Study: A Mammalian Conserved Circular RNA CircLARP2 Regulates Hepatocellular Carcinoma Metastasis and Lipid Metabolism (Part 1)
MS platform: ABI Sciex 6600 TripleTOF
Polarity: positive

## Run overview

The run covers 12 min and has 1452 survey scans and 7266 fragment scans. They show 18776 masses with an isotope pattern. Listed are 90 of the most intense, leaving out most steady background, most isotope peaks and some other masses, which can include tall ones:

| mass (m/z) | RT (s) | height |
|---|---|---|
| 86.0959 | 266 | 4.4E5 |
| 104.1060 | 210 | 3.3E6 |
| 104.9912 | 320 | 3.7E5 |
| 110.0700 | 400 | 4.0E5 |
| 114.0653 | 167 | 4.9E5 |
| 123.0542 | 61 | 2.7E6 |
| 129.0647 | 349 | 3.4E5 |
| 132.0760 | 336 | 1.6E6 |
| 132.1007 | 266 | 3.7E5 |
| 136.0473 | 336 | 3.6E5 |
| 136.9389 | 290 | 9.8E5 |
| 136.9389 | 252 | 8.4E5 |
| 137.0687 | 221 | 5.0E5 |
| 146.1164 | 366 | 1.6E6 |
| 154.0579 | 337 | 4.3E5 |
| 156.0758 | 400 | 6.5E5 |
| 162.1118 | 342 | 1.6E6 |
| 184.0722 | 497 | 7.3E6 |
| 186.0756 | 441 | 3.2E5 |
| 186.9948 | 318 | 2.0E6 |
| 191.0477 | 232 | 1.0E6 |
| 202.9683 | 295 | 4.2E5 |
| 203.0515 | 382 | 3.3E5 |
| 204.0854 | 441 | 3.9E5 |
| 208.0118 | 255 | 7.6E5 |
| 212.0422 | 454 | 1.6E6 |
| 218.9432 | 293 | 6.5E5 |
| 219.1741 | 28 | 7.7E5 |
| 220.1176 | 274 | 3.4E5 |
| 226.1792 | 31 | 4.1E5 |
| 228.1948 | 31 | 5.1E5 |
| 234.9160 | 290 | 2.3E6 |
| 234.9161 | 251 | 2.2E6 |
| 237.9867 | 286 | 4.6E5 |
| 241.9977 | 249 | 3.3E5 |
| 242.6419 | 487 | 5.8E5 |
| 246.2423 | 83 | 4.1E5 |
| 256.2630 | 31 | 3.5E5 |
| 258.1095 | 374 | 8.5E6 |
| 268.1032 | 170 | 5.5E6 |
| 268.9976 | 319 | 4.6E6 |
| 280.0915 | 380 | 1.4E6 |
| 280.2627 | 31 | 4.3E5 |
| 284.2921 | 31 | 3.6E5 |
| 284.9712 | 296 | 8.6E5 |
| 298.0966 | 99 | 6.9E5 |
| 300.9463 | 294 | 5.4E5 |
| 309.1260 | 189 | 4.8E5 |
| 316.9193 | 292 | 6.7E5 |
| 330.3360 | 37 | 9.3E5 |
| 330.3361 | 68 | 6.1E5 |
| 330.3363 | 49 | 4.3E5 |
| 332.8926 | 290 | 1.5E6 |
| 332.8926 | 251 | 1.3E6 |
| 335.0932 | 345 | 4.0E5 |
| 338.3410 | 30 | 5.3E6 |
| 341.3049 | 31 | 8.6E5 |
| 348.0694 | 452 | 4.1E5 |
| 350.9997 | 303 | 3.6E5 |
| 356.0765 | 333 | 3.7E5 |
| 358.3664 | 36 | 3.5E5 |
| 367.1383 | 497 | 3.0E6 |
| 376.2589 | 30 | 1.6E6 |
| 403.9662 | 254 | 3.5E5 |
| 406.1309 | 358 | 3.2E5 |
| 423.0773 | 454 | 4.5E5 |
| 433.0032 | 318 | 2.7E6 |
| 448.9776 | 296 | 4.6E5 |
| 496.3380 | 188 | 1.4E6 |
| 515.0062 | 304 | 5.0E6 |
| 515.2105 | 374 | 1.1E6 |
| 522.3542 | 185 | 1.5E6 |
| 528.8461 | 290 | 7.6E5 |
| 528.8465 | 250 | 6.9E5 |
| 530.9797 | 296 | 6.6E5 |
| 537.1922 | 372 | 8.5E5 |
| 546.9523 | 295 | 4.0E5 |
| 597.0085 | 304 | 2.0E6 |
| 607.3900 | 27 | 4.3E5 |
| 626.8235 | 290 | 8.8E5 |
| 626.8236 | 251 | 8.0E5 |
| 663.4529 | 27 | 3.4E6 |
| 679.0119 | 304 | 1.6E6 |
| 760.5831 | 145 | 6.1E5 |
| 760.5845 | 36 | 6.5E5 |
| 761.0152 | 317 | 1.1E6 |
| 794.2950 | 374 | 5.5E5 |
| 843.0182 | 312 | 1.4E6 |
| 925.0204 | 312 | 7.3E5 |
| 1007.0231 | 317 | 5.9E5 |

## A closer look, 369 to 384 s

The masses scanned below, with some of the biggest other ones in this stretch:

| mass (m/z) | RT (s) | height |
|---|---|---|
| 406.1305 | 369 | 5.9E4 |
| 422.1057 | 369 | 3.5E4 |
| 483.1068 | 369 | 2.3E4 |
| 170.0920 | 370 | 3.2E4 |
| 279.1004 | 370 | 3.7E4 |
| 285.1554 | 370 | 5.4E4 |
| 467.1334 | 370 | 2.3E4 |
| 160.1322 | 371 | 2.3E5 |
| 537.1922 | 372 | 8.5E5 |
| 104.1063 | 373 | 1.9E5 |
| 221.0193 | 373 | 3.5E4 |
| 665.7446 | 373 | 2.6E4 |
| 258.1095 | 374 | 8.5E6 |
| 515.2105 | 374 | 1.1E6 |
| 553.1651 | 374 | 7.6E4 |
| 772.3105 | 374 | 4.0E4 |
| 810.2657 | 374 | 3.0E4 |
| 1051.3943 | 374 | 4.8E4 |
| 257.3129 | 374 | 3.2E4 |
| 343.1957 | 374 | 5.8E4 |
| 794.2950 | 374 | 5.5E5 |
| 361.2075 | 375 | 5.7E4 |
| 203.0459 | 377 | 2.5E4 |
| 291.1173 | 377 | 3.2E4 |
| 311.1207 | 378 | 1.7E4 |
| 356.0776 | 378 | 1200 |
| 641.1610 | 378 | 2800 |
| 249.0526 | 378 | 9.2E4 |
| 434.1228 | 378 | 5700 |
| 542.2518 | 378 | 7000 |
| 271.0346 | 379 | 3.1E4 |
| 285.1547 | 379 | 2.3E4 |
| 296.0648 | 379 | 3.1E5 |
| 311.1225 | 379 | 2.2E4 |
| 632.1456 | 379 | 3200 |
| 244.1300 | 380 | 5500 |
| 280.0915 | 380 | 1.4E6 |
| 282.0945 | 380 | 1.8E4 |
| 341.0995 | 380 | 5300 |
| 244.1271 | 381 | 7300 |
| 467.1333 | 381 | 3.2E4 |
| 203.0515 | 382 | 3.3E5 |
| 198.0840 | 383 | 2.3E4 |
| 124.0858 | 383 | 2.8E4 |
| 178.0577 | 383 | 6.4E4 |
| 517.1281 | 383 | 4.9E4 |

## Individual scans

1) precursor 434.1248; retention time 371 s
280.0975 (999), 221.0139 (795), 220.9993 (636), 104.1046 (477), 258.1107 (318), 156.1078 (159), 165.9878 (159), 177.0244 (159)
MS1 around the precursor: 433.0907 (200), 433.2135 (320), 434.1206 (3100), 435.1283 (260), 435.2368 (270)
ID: Ion formula probably C15H25NNaO12+. Another ion of the same compound would help confirm this.
Peak assignments:
- 280.0975 C8H19NNaO8+

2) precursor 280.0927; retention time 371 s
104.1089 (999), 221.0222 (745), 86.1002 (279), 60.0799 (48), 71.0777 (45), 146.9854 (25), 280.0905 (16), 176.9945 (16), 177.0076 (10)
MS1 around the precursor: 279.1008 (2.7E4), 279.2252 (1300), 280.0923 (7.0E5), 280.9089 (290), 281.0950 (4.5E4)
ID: Ion formula C8H20NNaO6P+; adduct and structure open. Another ion of the same compound would help confirm this. Much of the strong signal is not assigned to this ion.

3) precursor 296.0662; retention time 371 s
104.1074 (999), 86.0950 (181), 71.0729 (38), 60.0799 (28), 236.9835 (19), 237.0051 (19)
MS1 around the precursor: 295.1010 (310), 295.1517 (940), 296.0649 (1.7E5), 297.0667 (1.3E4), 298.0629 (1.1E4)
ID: [M+K]+ of C8H20NO6P, probably Glycero-3-phosphocholine, C[N+](C)(C)CCOP(=O)([O-])OCC(O)CO. Class: Glycerophospholipids.
Possible structures for C8H20NO6P [M+K]+ (probability):
- 0.85 Glycero-3-phosphocholine, C[N+](C)(C)CCOP(=O)([O-])OCC(O)CO
- 0.15 something else
Peak assignments:
- 86.0950 C5H12N+
- 104.1074 C5H14NO+ choline

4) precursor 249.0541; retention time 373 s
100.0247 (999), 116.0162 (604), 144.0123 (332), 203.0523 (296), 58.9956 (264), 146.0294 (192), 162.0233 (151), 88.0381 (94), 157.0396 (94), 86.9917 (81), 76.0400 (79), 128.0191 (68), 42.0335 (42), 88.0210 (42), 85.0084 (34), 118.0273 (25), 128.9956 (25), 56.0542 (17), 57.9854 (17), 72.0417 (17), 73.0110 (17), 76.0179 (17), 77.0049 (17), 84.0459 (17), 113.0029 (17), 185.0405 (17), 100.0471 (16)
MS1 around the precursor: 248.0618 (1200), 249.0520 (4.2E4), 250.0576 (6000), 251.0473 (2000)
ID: By mass alone: 88.0381 C3H6NO2+, 76.0400 C2H6NO2+.

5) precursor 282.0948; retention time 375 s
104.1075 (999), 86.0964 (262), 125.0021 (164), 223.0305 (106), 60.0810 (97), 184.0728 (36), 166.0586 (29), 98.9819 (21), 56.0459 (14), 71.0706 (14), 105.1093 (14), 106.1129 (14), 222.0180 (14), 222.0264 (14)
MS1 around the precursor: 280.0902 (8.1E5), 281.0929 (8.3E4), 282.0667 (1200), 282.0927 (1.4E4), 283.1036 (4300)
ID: By mass alone: 104.1075 C5H14NO+, 86.0964 C5H12N+, 60.0810 C3H10N+. Possible markers: 104.1075 (choline).

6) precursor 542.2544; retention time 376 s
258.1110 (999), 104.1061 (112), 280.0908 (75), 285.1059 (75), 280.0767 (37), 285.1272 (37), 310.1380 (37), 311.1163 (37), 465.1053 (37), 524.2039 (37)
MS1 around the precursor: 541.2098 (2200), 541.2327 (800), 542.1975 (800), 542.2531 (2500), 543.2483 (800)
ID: By mass alone: 104.1061 C5H14NO+. Candidate ion formulas, none certain: C21H40N3O13+ 0.09.

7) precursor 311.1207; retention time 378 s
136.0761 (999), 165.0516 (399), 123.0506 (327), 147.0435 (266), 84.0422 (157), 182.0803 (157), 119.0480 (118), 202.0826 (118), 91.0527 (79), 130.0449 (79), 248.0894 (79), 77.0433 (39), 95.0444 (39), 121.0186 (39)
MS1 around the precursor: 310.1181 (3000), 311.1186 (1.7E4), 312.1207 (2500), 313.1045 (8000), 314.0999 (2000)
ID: [M+H]+ of C14H18N2O6, probably Glutamyltyrosine, NC(CCC(=O)NC(Cc1ccc(O)cc1)C(=O)O)C(=O)O. Class: Carboxylic acids and derivatives.
Possible structures for C14H18N2O6 [M+H]+ (probability):
- 0.86 Glutamyltyrosine, NC(CCC(=O)NC(Cc1ccc(O)cc1)C(=O)O)C(=O)O
- 0.14 something else
Peak assignments:
- 91.0527 C7H7+ benzyl/tropylium
- 119.0480 C8H7O+
- 136.0761 C8H10NO+ tyrosine immonium
- 147.0435 C9H7O2+
- 165.0516 C4H9N2O5+
- 182.0803 C9H12NO3+ from *NC(Cc1ccc(O)cc1)C(=O)O
- 248.0894 C13H14NO4+ (CH5NO2 lost)

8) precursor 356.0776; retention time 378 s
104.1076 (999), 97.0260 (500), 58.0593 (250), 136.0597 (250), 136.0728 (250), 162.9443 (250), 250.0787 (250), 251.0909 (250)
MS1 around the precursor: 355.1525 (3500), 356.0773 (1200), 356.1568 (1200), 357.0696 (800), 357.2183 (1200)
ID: By mass alone: 104.1076 C5H14NO+. Possible markers: 104.1076 (choline). Candidate ion formulas, none certain: C13H19NNaO7S+ 0.27.

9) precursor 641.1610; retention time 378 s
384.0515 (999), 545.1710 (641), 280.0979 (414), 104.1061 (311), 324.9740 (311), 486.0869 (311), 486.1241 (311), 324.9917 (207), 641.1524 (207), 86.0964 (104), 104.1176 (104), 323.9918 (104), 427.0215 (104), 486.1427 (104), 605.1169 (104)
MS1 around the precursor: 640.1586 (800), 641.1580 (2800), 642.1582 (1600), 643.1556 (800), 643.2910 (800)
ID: By mass alone: 104.1176 C4H14N3+, 104.1061 C5H14NO+, 86.0964 C5H12N+. Possible markers: 104.1061 (choline).

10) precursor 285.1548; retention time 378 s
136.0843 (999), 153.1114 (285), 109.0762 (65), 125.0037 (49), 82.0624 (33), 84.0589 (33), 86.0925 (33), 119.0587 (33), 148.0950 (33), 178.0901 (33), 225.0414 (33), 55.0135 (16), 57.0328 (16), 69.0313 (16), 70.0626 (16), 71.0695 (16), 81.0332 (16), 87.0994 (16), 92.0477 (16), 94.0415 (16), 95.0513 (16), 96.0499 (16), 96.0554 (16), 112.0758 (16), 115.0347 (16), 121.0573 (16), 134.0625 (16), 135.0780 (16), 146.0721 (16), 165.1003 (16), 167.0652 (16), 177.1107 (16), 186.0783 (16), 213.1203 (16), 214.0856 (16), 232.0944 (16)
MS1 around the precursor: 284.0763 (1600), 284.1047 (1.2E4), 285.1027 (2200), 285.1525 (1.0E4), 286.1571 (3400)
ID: Neutral losses: C5H8O4 to 153.1114. By mass alone: 109.0762 C6H9N2+.

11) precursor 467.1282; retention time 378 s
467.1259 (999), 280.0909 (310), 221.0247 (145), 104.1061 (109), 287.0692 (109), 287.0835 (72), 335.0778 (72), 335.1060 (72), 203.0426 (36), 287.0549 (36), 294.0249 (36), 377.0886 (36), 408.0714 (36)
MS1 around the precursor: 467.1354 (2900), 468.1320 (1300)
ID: By mass alone: 104.1061 C5H14NO+. Possible markers: 104.1061 (choline). Candidate ion formulas, none certain: C20H23N2O11+ 0.29.

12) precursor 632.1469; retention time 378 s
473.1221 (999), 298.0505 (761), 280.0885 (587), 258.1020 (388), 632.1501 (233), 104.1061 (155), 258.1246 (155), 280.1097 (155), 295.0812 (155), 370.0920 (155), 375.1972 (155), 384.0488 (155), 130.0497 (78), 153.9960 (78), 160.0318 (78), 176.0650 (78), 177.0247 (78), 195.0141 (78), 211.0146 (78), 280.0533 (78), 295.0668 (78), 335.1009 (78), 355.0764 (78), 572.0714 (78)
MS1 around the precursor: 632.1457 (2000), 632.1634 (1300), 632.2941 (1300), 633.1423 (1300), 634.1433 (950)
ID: By mass alone: 130.0497 C5H8NO3+, 104.1061 C5H14NO+. Possible markers: 104.1061 (choline). The spectrum may be mixed.

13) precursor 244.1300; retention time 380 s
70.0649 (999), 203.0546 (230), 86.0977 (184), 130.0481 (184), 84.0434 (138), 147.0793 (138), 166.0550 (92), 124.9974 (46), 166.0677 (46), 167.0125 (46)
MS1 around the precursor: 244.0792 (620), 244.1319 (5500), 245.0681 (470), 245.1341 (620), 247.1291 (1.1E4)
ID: [M+H]+ of C10H17N3O4; probably Pro-Gln, NC(=O)CCC(NC(=O)C1CCCN1)C(=O)O or a near isomer. Class: Carboxylic acids and derivatives.
Peak assignments:
- 70.0649 C4H8N+
- 84.0434 C4H6NO+
- 86.0977 C5H12N+
- 124.9974 C4HN2O3+

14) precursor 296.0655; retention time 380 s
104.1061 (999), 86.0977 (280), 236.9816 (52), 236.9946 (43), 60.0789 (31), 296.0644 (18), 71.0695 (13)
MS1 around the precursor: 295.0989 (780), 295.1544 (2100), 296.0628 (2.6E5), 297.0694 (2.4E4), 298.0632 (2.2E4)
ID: Glycero-3-phosphocholine, C[N+](C)(C)CCOP(=O)([O-])OCC(O)CO; C8H20NO6P, [M+K]+. No standard was run.
Possible structures for C8H20NO6P [M+K]+ (probability):
- 0.94 Glycero-3-phosphocholine, C[N+](C)(C)CCOP(=O)([O-])OCC(O)CO
- 0.06 something else
Peak assignments:
- 86.0977 C5H12N+
- 104.1061 C5H14NO+ choline
- 296.0644 precursor

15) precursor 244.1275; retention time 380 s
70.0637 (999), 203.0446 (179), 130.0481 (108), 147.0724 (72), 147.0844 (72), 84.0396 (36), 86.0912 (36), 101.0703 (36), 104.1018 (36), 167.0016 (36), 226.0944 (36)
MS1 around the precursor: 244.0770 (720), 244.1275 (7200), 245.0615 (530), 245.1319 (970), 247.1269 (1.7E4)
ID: [M+H]+ of C10H17N3O4; probably Pro-Gln, NC(=O)CCC(NC(=O)C1CCCN1)C(=O)O or a near isomer. Class: Carboxylic acids and derivatives. This scan alone may not settle the call.
Peak assignments:
- 70.0637 C4H8N+

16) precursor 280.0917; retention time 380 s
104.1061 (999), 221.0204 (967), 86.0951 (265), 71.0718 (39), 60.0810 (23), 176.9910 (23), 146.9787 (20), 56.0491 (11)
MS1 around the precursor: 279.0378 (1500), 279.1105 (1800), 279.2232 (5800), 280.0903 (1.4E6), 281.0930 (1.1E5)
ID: Elutes with scan 3, and together they fit one molecule, C8H20NO6P, as [M+K]+ there and [M+Na]+ here. C8H20NO6P, seen as [M+Na]+. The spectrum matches Glycero-3-phosphocholine, C[N+](C)(C)CCOP(=O)([O-])OCC(O)CO (MSI level 2).
Peak assignments:
- 60.0810 C3H10N+ protonated trimethylamine
- 86.0951 C5H12N+
- 104.1061 C5H14NO+ choline
- 176.9910 C3H7NaO5P+
- 221.0204 C5H11NaO6P+ from *CCOP(=O)([O-])OCC(O)CO

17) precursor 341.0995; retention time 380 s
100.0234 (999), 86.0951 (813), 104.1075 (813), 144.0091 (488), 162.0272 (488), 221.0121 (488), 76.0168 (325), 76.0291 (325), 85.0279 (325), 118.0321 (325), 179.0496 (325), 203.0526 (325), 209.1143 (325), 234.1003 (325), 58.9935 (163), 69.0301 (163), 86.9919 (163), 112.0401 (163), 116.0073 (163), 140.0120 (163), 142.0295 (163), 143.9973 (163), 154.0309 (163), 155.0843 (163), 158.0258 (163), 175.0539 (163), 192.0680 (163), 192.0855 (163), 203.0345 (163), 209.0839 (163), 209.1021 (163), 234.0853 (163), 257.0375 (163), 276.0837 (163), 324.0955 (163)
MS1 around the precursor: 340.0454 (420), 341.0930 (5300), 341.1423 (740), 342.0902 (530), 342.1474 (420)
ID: By mass alone: 112.0401 C5H6NO2+, 104.1075 C5H14NO+, 86.0951 C5H12N+. Possible markers: 104.1075 (choline), 86.0951 (leucine or isoleucine immonium).

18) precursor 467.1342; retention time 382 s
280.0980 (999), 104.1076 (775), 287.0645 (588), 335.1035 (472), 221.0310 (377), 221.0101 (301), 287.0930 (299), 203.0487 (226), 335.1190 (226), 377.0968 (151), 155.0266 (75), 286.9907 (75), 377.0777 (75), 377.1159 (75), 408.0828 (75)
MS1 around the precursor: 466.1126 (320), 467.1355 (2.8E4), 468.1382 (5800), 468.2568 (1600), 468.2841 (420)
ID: By mass alone: 104.1076 C5H14NO+. Possible markers: 104.1076 (choline). Candidate ion formulas, none certain: C26H19N4O5+ 0.09.

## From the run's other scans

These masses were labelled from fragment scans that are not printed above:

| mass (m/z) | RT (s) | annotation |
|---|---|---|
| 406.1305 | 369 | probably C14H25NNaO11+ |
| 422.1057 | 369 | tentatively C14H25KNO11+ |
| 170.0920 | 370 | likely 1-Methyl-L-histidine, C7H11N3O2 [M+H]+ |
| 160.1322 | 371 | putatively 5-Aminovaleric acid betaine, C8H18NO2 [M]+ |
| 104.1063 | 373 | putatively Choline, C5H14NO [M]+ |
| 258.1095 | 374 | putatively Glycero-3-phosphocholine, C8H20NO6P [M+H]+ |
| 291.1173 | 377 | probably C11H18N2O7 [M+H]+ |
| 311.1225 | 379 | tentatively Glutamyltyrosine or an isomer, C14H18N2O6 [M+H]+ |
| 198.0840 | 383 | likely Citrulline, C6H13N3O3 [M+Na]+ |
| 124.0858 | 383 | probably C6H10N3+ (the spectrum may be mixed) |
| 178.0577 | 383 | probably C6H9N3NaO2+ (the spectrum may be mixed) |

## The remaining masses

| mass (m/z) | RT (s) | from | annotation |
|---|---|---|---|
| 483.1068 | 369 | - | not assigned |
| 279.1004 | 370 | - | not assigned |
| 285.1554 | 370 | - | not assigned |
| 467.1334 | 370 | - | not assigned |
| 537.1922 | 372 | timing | probably [2M+Na]+ of the molecule that gives 258.1095 (putatively Glycero-3-phosphocholine) |
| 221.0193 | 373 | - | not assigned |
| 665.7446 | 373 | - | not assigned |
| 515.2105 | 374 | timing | probably [2M+H]+ of the molecule that gives 258.1095 (putatively Glycero-3-phosphocholine) |
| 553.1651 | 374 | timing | probably [2M+K]+ of the molecule that gives 258.1095 (putatively Glycero-3-phosphocholine) |
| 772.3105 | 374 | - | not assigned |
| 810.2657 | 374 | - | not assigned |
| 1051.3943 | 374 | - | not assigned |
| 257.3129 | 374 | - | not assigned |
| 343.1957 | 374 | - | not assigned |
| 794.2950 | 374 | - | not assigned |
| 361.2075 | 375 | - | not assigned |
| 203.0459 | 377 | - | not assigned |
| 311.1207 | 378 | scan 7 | likely Glutamyltyrosine, C14H18N2O6 [M+H]+ |
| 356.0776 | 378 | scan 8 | not assigned |
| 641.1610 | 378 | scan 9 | not assigned |
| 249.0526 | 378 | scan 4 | not assigned |
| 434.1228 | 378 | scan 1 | tentatively C15H25NNaO12+ |
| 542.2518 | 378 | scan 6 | not assigned |
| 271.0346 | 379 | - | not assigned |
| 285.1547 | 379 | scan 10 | not assigned |
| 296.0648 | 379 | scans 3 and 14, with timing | probably [M+K]+ of the molecule that gives 280.0915 (putatively Glycero-3-phosphocholine) |
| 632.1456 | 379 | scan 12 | not assigned |
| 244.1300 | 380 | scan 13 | likely Pro-Gln or an isomer, C10H17N3O4 [M+H]+ |
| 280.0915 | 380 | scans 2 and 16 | putatively Glycero-3-phosphocholine, C8H20NO6P [M+Na]+ |
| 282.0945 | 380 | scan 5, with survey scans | probably an isotope peak of 280.0915 |
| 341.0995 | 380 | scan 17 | not assigned |
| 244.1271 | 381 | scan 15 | likely Pro-Gln or an isomer, C10H17N3O4 [M+H]+ |
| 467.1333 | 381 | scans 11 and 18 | not assigned |
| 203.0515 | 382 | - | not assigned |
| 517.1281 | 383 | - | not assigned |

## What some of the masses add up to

- At 374 s, 4 masses probably come from one molecule, putatively Glycero-3-phosphocholine (C8H20NO6P): 258.1095 [M+H]+, 515.2105 [2M+H]+, 537.1922 [2M+Na]+ and 553.1651 [2M+K]+.
- At 380 s, 2 masses probably come from one molecule, putatively Glycero-3-phosphocholine (C8H20NO6P): 280.0915 [M+Na]+ and 296.0648 [M+K]+.